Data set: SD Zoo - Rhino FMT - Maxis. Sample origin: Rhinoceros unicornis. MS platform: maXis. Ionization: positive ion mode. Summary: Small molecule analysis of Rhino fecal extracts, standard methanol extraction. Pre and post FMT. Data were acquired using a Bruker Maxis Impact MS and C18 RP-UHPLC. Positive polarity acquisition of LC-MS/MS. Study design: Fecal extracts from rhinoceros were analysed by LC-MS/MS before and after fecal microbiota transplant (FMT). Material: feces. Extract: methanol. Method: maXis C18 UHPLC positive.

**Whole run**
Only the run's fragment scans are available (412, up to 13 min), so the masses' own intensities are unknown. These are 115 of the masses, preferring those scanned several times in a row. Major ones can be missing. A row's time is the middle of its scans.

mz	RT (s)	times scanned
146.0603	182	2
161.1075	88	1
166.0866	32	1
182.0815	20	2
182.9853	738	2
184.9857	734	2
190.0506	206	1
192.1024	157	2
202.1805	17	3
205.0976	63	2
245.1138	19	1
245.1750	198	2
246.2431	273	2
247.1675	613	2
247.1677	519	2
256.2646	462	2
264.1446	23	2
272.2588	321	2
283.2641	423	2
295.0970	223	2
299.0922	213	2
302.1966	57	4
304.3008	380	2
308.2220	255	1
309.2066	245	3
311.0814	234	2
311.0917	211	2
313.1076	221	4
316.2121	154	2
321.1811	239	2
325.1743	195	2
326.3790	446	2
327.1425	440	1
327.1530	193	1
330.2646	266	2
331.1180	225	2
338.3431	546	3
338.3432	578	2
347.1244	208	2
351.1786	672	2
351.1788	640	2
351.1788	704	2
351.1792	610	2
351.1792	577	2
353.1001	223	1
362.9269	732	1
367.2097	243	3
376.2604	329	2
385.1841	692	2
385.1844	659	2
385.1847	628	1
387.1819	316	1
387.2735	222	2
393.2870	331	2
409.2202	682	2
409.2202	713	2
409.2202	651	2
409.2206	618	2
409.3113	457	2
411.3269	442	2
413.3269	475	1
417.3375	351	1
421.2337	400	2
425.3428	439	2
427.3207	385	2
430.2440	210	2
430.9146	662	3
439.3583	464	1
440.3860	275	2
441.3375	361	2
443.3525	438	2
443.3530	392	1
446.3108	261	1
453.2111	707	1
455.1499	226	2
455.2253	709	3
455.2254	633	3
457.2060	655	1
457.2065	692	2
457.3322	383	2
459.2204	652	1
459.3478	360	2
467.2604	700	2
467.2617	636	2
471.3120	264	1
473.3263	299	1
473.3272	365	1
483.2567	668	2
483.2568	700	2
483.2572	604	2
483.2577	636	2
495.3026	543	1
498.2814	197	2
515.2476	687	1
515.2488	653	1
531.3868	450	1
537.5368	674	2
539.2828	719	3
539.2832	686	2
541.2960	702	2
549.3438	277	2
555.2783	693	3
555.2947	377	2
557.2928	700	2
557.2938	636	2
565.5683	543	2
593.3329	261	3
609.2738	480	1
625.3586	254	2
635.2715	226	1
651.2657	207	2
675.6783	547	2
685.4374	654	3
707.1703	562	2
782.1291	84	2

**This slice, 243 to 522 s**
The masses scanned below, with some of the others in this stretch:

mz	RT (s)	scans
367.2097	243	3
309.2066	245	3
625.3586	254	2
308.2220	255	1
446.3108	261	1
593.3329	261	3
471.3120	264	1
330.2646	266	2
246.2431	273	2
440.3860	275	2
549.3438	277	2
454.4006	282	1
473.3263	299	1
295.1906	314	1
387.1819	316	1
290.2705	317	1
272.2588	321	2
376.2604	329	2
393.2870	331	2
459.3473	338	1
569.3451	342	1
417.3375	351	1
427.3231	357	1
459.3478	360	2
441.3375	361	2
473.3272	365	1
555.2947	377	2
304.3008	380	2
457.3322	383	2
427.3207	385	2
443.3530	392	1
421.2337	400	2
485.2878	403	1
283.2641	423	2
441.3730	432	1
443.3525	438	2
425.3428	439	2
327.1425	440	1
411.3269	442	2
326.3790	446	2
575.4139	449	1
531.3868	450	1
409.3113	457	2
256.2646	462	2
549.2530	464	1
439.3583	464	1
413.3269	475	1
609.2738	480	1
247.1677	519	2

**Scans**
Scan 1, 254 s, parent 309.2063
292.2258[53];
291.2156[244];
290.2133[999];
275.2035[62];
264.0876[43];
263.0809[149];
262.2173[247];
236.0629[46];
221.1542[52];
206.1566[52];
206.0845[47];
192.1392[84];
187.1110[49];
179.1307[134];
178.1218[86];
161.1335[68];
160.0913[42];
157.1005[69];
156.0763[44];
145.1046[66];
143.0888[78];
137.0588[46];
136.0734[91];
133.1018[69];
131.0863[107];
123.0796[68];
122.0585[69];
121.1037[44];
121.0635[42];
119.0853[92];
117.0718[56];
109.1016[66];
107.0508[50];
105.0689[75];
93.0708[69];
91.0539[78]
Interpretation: Best ion formula, uncertain: C18H29O4+. A better scan would help confirm this.

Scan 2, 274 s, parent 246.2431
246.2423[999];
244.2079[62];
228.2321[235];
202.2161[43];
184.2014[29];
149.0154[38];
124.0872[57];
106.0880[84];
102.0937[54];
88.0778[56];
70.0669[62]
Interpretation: Losses from the precursor: H2O to 228.2321. No formula scored well. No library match.

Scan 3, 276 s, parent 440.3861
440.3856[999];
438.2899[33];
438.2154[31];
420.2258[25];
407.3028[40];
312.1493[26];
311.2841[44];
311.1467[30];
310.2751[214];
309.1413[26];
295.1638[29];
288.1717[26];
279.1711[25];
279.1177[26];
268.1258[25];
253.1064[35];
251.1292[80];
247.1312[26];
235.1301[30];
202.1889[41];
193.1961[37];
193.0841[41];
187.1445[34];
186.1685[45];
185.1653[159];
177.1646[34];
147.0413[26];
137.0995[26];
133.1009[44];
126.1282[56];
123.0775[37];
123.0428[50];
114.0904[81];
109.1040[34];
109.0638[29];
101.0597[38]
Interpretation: By mass alone: 126.1282 C8H16N+. No formula scored well. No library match.

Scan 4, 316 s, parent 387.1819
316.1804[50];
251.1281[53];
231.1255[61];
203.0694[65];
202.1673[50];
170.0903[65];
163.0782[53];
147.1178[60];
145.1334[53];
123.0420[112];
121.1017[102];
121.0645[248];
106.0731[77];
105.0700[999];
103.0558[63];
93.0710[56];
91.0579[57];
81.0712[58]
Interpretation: Tentatively Cc1ccc(C2OC3COC(c4ccc(C)cc4)OC3C(C(O)CO)O2)cc1 (C22H26O6, [M+H]+). A better scan would help confirm this.
Peak formulas, by exact mass: m/z 251.1281 C14H19O4+ | m/z 147.1178 C11H15+ | m/z 121.1017 C9H13+ | m/z 121.0645 C8H9O+ | m/z 105.0700 C8H9+ | m/z 93.0710 C7H9+ | m/z 81.0712 C6H9+
Candidates for C22H26O6 [M+H]+, with the chance of each: Cc1ccc(C2OC3COC(c4ccc(C)cc4)OC3C(C(O)CO)O2)cc1: 55% | Cc1ccccc1C1OC2COC(c3ccccc3C)OC2C(C(O)CO)O1: 3% | other: 42%

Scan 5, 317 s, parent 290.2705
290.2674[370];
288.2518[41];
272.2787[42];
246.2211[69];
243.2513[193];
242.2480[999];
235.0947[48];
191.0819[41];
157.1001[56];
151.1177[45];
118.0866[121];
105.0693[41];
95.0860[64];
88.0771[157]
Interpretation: Best ion formula, uncertain: C16H36NO3+. A better scan would help confirm this.
Peak formulas, by exact mass: m/z 290.2674 precursor | m/z 242.2480 C15H32NO+ (CH4O2 lost) | m/z 118.0866 C5H12NO2+ | m/z 95.0860 C7H11+ | m/z 88.0771 C4H10NO+

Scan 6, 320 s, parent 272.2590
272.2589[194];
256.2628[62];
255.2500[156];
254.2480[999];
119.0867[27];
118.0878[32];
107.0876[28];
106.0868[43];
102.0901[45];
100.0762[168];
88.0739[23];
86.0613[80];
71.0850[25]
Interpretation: C16H34NO2+; most likely C16H33NO2 as [M+H]+. No structure assigned.
Peak formulas, by exact mass: m/z 272.2589 precursor | m/z 254.2480 C16H32NO+ (H2O lost) | m/z 106.0868 C4H12NO2+ | m/z 100.0762 C5H10NO+ | m/z 86.0613 C4H8NO+
Candidates for C16H33NO2 [M+H]+, with the chance of each: CCCCCCCCCCCCN1CCOC(O)C1 (in silico): 11% | other: 89%

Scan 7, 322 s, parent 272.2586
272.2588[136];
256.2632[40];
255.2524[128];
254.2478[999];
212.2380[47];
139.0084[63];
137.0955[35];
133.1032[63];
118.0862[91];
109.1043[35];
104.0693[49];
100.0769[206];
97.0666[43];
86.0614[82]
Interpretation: The ion is C16H34NO2+. A better scan would help confirm this.
Peak formulas, by exact mass: m/z 272.2588 precursor | m/z 254.2478 C16H32NO+ (H2O lost) | m/z 212.2380 C14H30N+ (C2H4O2 lost) | m/z 118.0862 C5H12NO2+ | m/z 100.0769 C5H10NO+ | m/z 86.0614 C4H8NO+

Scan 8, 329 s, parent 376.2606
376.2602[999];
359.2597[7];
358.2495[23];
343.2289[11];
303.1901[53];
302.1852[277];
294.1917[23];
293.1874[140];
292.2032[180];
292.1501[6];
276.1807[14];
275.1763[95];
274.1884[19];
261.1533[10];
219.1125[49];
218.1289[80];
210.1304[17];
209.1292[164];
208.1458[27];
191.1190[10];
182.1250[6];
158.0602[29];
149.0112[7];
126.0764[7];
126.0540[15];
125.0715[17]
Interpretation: The ion is C21H34N3O3+. Likely class: Benzene and substituted derivatives.
Peak formulas, by exact mass: m/z 376.2602 precursor | m/z 358.2495 C21H32N3O2+ (H2O lost) | m/z 293.1874 C16H25N2O3+ (C5H9N lost) | m/z 292.2032 C16H26N3O2+ (C5H8O lost) | m/z 275.1763 C16H23N2O2+ | m/z 218.1289 C12H16N3O+ | m/z 209.1292 C11H17N2O2+ | m/z 208.1458 C11H18N3O+ | m/z 158.0602 C10H8NO+ | m/z 125.0715 C6H9N2O+

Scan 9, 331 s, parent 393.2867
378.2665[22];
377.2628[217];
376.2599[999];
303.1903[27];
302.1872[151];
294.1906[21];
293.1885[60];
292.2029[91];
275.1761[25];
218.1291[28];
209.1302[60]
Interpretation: Tentatively CC(C)(C)C(=O)Nc1cc(NC(=O)C(C)(C)C)cc(NC(=O)C(C)(C)C)c1 (C21H33N3O3, [M+NH4]+). Likely class: Benzene and substituted derivatives.
Peak formulas, by exact mass: m/z 376.2599 C21H34N3O3+ (NH3 lost) | m/z 293.1885 C16H25N2O3+ | m/z 292.2029 C16H26N3O2+ | m/z 209.1302 C11H17N2O2+
Candidates for C21H33N3O3 [M+NH4]+, with the chance of each: CC(C)(C)C(=O)Nc1cc(NC(=O)C(C)(C)C)cc(NC(=O)C(C)(C)C)c1: 67% | N-[3,5-bis(2-methylbutanoylamino)phenyl]-2-methylbutanamide, CCC(C)C(=O)Nc1cc(NC(=O)C(C)CC)cc(NC(=O)C(C)CC)c1: 5% | other: 28%

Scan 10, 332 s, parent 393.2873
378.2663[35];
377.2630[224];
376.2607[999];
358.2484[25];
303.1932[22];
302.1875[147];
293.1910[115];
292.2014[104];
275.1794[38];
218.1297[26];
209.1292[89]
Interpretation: Tentatively CC(C)(C)C(=O)Nc1cc(NC(=O)C(C)(C)C)cc(NC(=O)C(C)(C)C)c1 (C21H33N3O3, [M+NH4]+). Likely class: Benzene and substituted derivatives.
Peak formulas, by exact mass: m/z 376.2607 C21H34N3O3+ (NH3 lost) | m/z 293.1910 C19H23N3+• | m/z 209.1292 C11H17N2O2+
Candidates for C21H33N3O3 [M+NH4]+, with the chance of each: CC(C)(C)C(=O)Nc1cc(NC(=O)C(C)(C)C)cc(NC(=O)C(C)(C)C)c1: 67% | N-[3,5-bis(2-methylbutanoylamino)phenyl]-2-methylbutanamide, CCC(C)C(=O)Nc1cc(NC(=O)C(C)CC)cc(NC(=O)C(C)CC)c1: 5% | other: 28%

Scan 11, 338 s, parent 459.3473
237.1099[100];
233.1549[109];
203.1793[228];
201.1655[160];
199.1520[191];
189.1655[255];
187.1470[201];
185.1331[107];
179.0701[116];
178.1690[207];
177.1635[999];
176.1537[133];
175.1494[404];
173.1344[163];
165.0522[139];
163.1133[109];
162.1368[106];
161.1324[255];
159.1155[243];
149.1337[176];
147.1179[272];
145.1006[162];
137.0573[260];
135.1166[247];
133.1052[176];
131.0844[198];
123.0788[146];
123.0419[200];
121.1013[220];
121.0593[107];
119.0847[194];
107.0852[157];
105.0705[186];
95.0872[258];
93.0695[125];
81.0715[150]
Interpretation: The ion is C29H47O4+. A better scan would help confirm this.

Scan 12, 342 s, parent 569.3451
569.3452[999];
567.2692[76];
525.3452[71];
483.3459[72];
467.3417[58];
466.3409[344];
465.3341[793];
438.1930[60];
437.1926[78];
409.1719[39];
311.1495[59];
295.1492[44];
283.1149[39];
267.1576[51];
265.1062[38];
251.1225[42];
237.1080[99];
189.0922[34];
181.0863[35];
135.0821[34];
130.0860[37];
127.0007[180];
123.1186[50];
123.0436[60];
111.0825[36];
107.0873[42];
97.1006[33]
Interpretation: Best ion formula, uncertain: C32H50NaO7+.
Peak formulas, by exact mass: m/z 569.3452 precursor | m/z 483.3459 C29H48NaO4+ (C3H2O3 lost) | m/z 465.3341 C29H46NaO3+ | m/z 295.1492 C23H19+ | m/z 267.1576 C13H24NaO4+ | m/z 265.1062 C12H18NaO5+ | m/z 189.0922 C12H13O2+ | m/z 181.0863 C10H13O3+ | m/z 135.0821 C9H11O+ | m/z 127.0007 C3H4NaO4+

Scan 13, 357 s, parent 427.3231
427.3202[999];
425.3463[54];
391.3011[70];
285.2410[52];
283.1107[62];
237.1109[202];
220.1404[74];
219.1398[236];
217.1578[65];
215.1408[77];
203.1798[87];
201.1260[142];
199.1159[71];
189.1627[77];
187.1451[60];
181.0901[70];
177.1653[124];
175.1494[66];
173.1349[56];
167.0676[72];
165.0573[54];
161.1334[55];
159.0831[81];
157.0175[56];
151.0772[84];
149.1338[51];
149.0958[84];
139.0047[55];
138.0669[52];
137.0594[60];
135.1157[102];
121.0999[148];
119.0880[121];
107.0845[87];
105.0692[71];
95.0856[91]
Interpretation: Best ion formula, uncertain: C28H43O3+.

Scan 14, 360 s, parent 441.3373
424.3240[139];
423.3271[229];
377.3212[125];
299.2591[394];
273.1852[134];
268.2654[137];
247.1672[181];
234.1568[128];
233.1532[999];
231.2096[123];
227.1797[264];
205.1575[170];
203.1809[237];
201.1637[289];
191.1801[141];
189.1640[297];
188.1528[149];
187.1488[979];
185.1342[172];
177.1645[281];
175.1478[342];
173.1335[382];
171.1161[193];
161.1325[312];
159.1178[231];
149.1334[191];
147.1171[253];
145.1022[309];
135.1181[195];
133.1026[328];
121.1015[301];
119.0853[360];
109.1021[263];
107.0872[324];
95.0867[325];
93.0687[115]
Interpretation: The ion is C29H45O3+.
Peak formulas, by exact mass: m/z 423.3271 C29H43O2+ (H2O lost) | m/z 377.3212 C28H41+ (CH2O2 + H2O lost) | m/z 299.2591 C18H35O3+ | m/z 273.1852 C18H25O2+ | m/z 227.1797 C17H23+ | m/z 203.1809 C15H23+ | m/z 201.1637 C15H21+ | m/z 191.1801 C14H23+ | m/z 189.1640 C14H21+ | m/z 187.1488 C14H19+ | m/z 185.1342 C14H17+ | m/z 177.1645 C13H21+ | m/z 173.1335 C13H17+ | m/z 161.1325 C12H17+ | m/z 159.1178 C12H15+ | m/z 149.1334 C11H17+ | m/z 147.1171 C11H15+ | m/z 145.1022 C11H13+ | m/z 135.1181 C10H15+ | m/z 133.1026 C10H13+ | m/z 121.1015 C9H13+ | m/z 119.0853 C9H11+ | m/z 109.1021 C8H13+ | m/z 95.0867 C7H11+
Candidates for C29H44O3 [M+H]+, with the chance of each: Akebonic Acid, C=C1CCC2(C(=O)O)CCC3(C)C(=CCC4C5(C)CCC(O)C(C)(C)C5CCC43C)C2C1: 12% | other: 88%

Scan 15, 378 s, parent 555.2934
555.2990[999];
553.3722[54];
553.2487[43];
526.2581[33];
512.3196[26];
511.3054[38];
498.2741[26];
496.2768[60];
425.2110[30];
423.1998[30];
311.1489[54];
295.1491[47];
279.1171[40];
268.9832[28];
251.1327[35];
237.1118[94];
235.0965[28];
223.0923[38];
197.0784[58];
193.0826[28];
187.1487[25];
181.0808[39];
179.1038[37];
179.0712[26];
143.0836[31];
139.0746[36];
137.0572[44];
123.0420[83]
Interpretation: Best ion formula, uncertain: C30H44NaO8+.
Peak formulas, by exact mass: m/z 555.2990 precursor | m/z 526.2581 C28H39NaO8+• | m/z 511.3054 C29H44NaO6+ (CO2 lost) | m/z 423.1998 C20H32NaO8+ | m/z 295.1491 C23H19+ | m/z 197.0784 C8H14NaO4+ | m/z 187.1487 C14H19+ | m/z 179.0712 C10H11O3+

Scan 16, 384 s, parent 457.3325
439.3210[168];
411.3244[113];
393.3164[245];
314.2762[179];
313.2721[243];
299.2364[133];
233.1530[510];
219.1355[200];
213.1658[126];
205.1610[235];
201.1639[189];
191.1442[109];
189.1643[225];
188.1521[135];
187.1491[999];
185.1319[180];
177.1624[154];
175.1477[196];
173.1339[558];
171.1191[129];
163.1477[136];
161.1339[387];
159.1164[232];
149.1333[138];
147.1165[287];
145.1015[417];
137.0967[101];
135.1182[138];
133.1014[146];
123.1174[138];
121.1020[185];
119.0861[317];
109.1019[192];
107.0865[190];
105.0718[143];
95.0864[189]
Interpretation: C29H45O4+; most likely C29H44O4 as [M+H]+. No structure assigned.
Peak formulas, by exact mass: m/z 439.3210 C29H43O3+ (H2O lost) | m/z 393.3164 C28H41O+ (CH2O2 + H2O lost) | m/z 213.1658 C16H21+ | m/z 201.1639 C15H21+ | m/z 191.1442 C13H19O+ | m/z 189.1643 C14H21+ | m/z 187.1491 C14H19+ | m/z 173.1339 C13H17+ | m/z 161.1339 C12H17+ | m/z 149.1333 C11H17+ | m/z 145.1015 C11H13+ | m/z 137.0967 C9H13O+ | m/z 135.1182 C10H15+ | m/z 133.1014 C10H13+ | m/z 123.1174 C9H15+ | m/z 121.1020 C9H13+ | m/z 119.0861 C9H11+ | m/z 109.1019 C8H13+ | m/z 107.0865 C8H11+ | m/z 95.0864 C7H11+
Candidates for C29H44O4 [M+H]+, with the chance of each: 30-Norhederagenin, C=C1CCC2(C(=O)O)CCC3(C)C(=CCC4C5(C)CCC(O)C(C)(CO)C5CCC43C)C2C1: 19% | CC1CCCC2(C(=O)O)CCC3(C)C(=CCC4C5(C)CC(O)C(=O)C(C)(C)C5CCC43C)C12: 4% | other: 77%

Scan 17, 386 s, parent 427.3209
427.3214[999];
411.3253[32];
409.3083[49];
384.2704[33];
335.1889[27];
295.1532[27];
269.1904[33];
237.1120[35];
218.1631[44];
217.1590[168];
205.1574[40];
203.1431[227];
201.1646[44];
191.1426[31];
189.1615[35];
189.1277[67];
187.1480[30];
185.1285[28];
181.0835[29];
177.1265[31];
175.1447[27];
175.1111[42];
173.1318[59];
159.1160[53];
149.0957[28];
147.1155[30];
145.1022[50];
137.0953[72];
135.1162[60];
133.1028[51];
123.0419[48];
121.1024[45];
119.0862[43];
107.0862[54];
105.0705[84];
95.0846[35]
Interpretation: C28H43O3+; most likely C28H42O3 as [M+H]+. No structure assigned.

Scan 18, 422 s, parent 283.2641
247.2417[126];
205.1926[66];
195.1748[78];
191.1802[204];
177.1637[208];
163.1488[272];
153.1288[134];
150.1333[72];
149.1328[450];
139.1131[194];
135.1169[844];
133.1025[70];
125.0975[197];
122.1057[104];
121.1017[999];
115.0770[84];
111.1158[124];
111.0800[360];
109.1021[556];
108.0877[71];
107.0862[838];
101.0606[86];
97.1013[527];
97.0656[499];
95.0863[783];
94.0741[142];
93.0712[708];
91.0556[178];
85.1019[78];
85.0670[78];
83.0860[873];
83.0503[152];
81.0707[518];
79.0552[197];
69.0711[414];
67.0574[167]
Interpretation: C18H35O2+; most likely C18H34O2 as [M+H]+. No structure assigned. Likely class: Fatty Acyls.
Peak formulas, by exact mass: m/z 195.1748 C13H23O+ (C5H12O lost) | m/z 153.1288 C10H17O+ | m/z 149.1328 C11H17+ | m/z 139.1131 C9H15O+ | m/z 135.1169 C10H15+ | m/z 133.1025 C10H13+ | m/z 125.0975 C8H13O+ | m/z 121.1017 C9H13+ | m/z 111.0800 C7H11O+ | m/z 109.1021 C8H13+ | m/z 107.0862 C8H11+ | m/z 101.0606 C5H9O2+ | m/z 97.1013 C7H13+ | m/z 97.0656 C6H9O+ | m/z 95.0863 C7H11+ | m/z 93.0712 C7H9+ | m/z 91.0556 C7H7+ | m/z 85.1019 C6H13+ | m/z 83.0860 C6H11+ | m/z 83.0503 C5H7O+ | m/z 81.0707 C6H9+ | m/z 79.0552 C6H7+ | m/z 69.0711 C5H9+

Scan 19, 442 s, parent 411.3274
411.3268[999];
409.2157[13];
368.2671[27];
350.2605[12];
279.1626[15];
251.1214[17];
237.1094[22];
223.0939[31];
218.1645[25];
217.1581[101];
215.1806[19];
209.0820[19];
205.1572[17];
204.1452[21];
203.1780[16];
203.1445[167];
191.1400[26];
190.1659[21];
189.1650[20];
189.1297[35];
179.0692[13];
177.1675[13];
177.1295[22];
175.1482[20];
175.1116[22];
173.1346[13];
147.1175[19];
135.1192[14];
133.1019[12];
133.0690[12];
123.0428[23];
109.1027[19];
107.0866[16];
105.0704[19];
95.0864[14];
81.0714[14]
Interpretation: Best ion formula, uncertain: C28H43O2+. A better scan would help confirm this.

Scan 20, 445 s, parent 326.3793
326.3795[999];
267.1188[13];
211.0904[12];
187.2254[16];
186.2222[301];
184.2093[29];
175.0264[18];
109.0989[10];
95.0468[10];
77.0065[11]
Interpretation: [M]+ of C22H48N; a weak lead is Didecyl-dimethylammonium, CCCCCCCCCC[N+](C)(C)CCCCCCCCCC or something close to it. Likely class: Organonitrogen compounds. A better scan would help confirm this.
Peak formulas, by exact mass: m/z 326.3795 precursor | m/z 186.2222 C12H28N+

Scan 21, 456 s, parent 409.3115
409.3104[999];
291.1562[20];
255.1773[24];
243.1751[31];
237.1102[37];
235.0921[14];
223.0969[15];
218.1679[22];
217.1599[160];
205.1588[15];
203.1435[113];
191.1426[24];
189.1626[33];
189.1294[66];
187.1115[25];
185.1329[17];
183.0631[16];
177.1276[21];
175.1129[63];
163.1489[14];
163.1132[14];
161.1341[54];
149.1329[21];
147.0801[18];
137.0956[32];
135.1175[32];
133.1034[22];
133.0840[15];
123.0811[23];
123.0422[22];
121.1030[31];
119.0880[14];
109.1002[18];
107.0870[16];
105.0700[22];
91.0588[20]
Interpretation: C28H41O2+; most likely C28H40O2 as [M+H]+. No structure assigned.
Peak formulas, by exact mass: m/z 409.3104 precursor | m/z 243.1751 C17H23O+ | m/z 218.1679 C15H22O+• | m/z 217.1599 C15H21O+ | m/z 205.1588 C14H21O+ | m/z 203.1435 C14H19O+ | m/z 185.1329 C14H17+ | m/z 177.1276 C12H17O+ | m/z 175.1129 C12H15O+ | m/z 163.1489 C12H19+ | m/z 163.1132 C11H15O+ | m/z 161.1341 C12H17+ | m/z 149.1329 C11H17+ | m/z 135.1175 C10H15+ | m/z 123.0811 C8H11O+ | m/z 107.0870 C8H11+ | m/z 105.0700 C8H9+
Candidates for C28H40O2 [M+H]+, with the chance of each: CC1CC(=O)CC2(C)C1CCC1(C)C2CC=C2C3=C(CCC(C)(C)C3=O)CCC21C: 17% | CC1(C)CC(=O)C2=C(C1)C1=CCC3C(C)(CCC4C(C)(C)C(=O)CCC43C)C1CC2: 10% | other: 73%

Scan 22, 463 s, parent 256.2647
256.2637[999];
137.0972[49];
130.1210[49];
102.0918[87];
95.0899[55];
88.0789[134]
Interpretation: C16H34NO+; most likely C16H33NO as [M+H]+. No structure assigned.

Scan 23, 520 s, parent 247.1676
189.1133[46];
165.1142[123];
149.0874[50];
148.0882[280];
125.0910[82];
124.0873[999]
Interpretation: Best ion formula, uncertain: C12H19N6+.
Peak formulas, by exact mass: m/z 165.1142 C8H13N4+ (C4H6N2 lost) | m/z 148.0882 C8H10N3+ (C4H9N3 lost) | m/z 124.0873 C6H10N3+

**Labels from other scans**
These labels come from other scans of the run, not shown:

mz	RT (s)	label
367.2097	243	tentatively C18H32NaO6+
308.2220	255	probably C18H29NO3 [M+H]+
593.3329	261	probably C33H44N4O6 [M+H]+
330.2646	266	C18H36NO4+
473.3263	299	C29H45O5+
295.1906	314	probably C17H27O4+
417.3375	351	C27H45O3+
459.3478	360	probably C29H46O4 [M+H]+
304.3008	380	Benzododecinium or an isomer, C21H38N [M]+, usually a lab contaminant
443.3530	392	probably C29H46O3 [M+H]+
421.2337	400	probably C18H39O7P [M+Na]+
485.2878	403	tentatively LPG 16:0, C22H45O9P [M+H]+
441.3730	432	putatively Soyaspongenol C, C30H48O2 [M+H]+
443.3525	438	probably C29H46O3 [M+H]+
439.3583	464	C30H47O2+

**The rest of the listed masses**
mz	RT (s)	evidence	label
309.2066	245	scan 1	tentatively C18H29O4+
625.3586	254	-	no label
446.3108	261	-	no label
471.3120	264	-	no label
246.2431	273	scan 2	no label
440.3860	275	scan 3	no label
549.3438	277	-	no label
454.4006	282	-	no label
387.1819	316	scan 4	tentatively Cc1ccc(C2OC3COC(c4ccc(C)cc4)OC3C(C(O)CO)O2)cc1, C22H26O6 [M+H]+
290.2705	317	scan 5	tentatively C16H36NO3+
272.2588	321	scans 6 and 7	probably C16H33NO2 [M+H]+
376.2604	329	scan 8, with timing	probably [M+H]+ of the molecule that gives 393.2870 (C21H33N3O3), usually a lab contaminant
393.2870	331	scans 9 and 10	tentatively CC(C)(C)C(=O)Nc1cc(NC(=O)C(C)(C)C)cc(NC(=O)C(C)(C)C)c1, C21H33N3O3 [M+NH4]+, usually a lab contaminant
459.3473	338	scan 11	probably C29H47O4+
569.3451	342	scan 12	tentatively C32H50NaO7+
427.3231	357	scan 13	tentatively C28H43O3+
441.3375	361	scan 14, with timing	probably [M+H-H2O]+ of the molecule that gives 459.3478 (C29H46O4)
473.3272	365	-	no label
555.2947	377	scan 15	tentatively C30H44NaO8+
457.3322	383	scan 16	probably C29H44O4 [M+H]+
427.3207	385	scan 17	probably C28H42O3 [M+H]+
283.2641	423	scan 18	probably C18H34O2 [M+H]+
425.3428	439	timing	probably [M+H-H2O]+ of the molecule that gives 443.3525 (C29H46O3)
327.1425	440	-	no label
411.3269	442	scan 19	tentatively C28H43O2+
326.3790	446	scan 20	tentatively Didecyl-dimethylammonium or an isomer, C22H48N [M]+, usually a lab contaminant
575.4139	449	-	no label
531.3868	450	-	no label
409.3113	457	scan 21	probably C28H40O2 [M+H]+
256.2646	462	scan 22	probably C16H33NO [M+H]+
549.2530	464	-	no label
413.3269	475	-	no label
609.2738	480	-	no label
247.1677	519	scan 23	tentatively C12H19N6+

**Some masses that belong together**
- At 331 s, 2 masses probably come from one molecule, tentatively CC(C)(C)C(=O)Nc1cc(NC(=O)C(C)(C)C)cc(NC(=O)C(C)(C)C)c1 (C21H33N3O3), usually a lab contaminant: 393.2870 [M+NH4]+ and 376.2604 [M+H]+.
- At 360 s, 2 masses probably come from one molecule, C29H46O4: 459.3478 [M+H]+ and 441.3375 [M+H-H2O]+.
- At 438 s, 2 masses probably come from one molecule, C29H46O3: 443.3525 [M+H]+ and 425.3428 [M+H-H2O]+.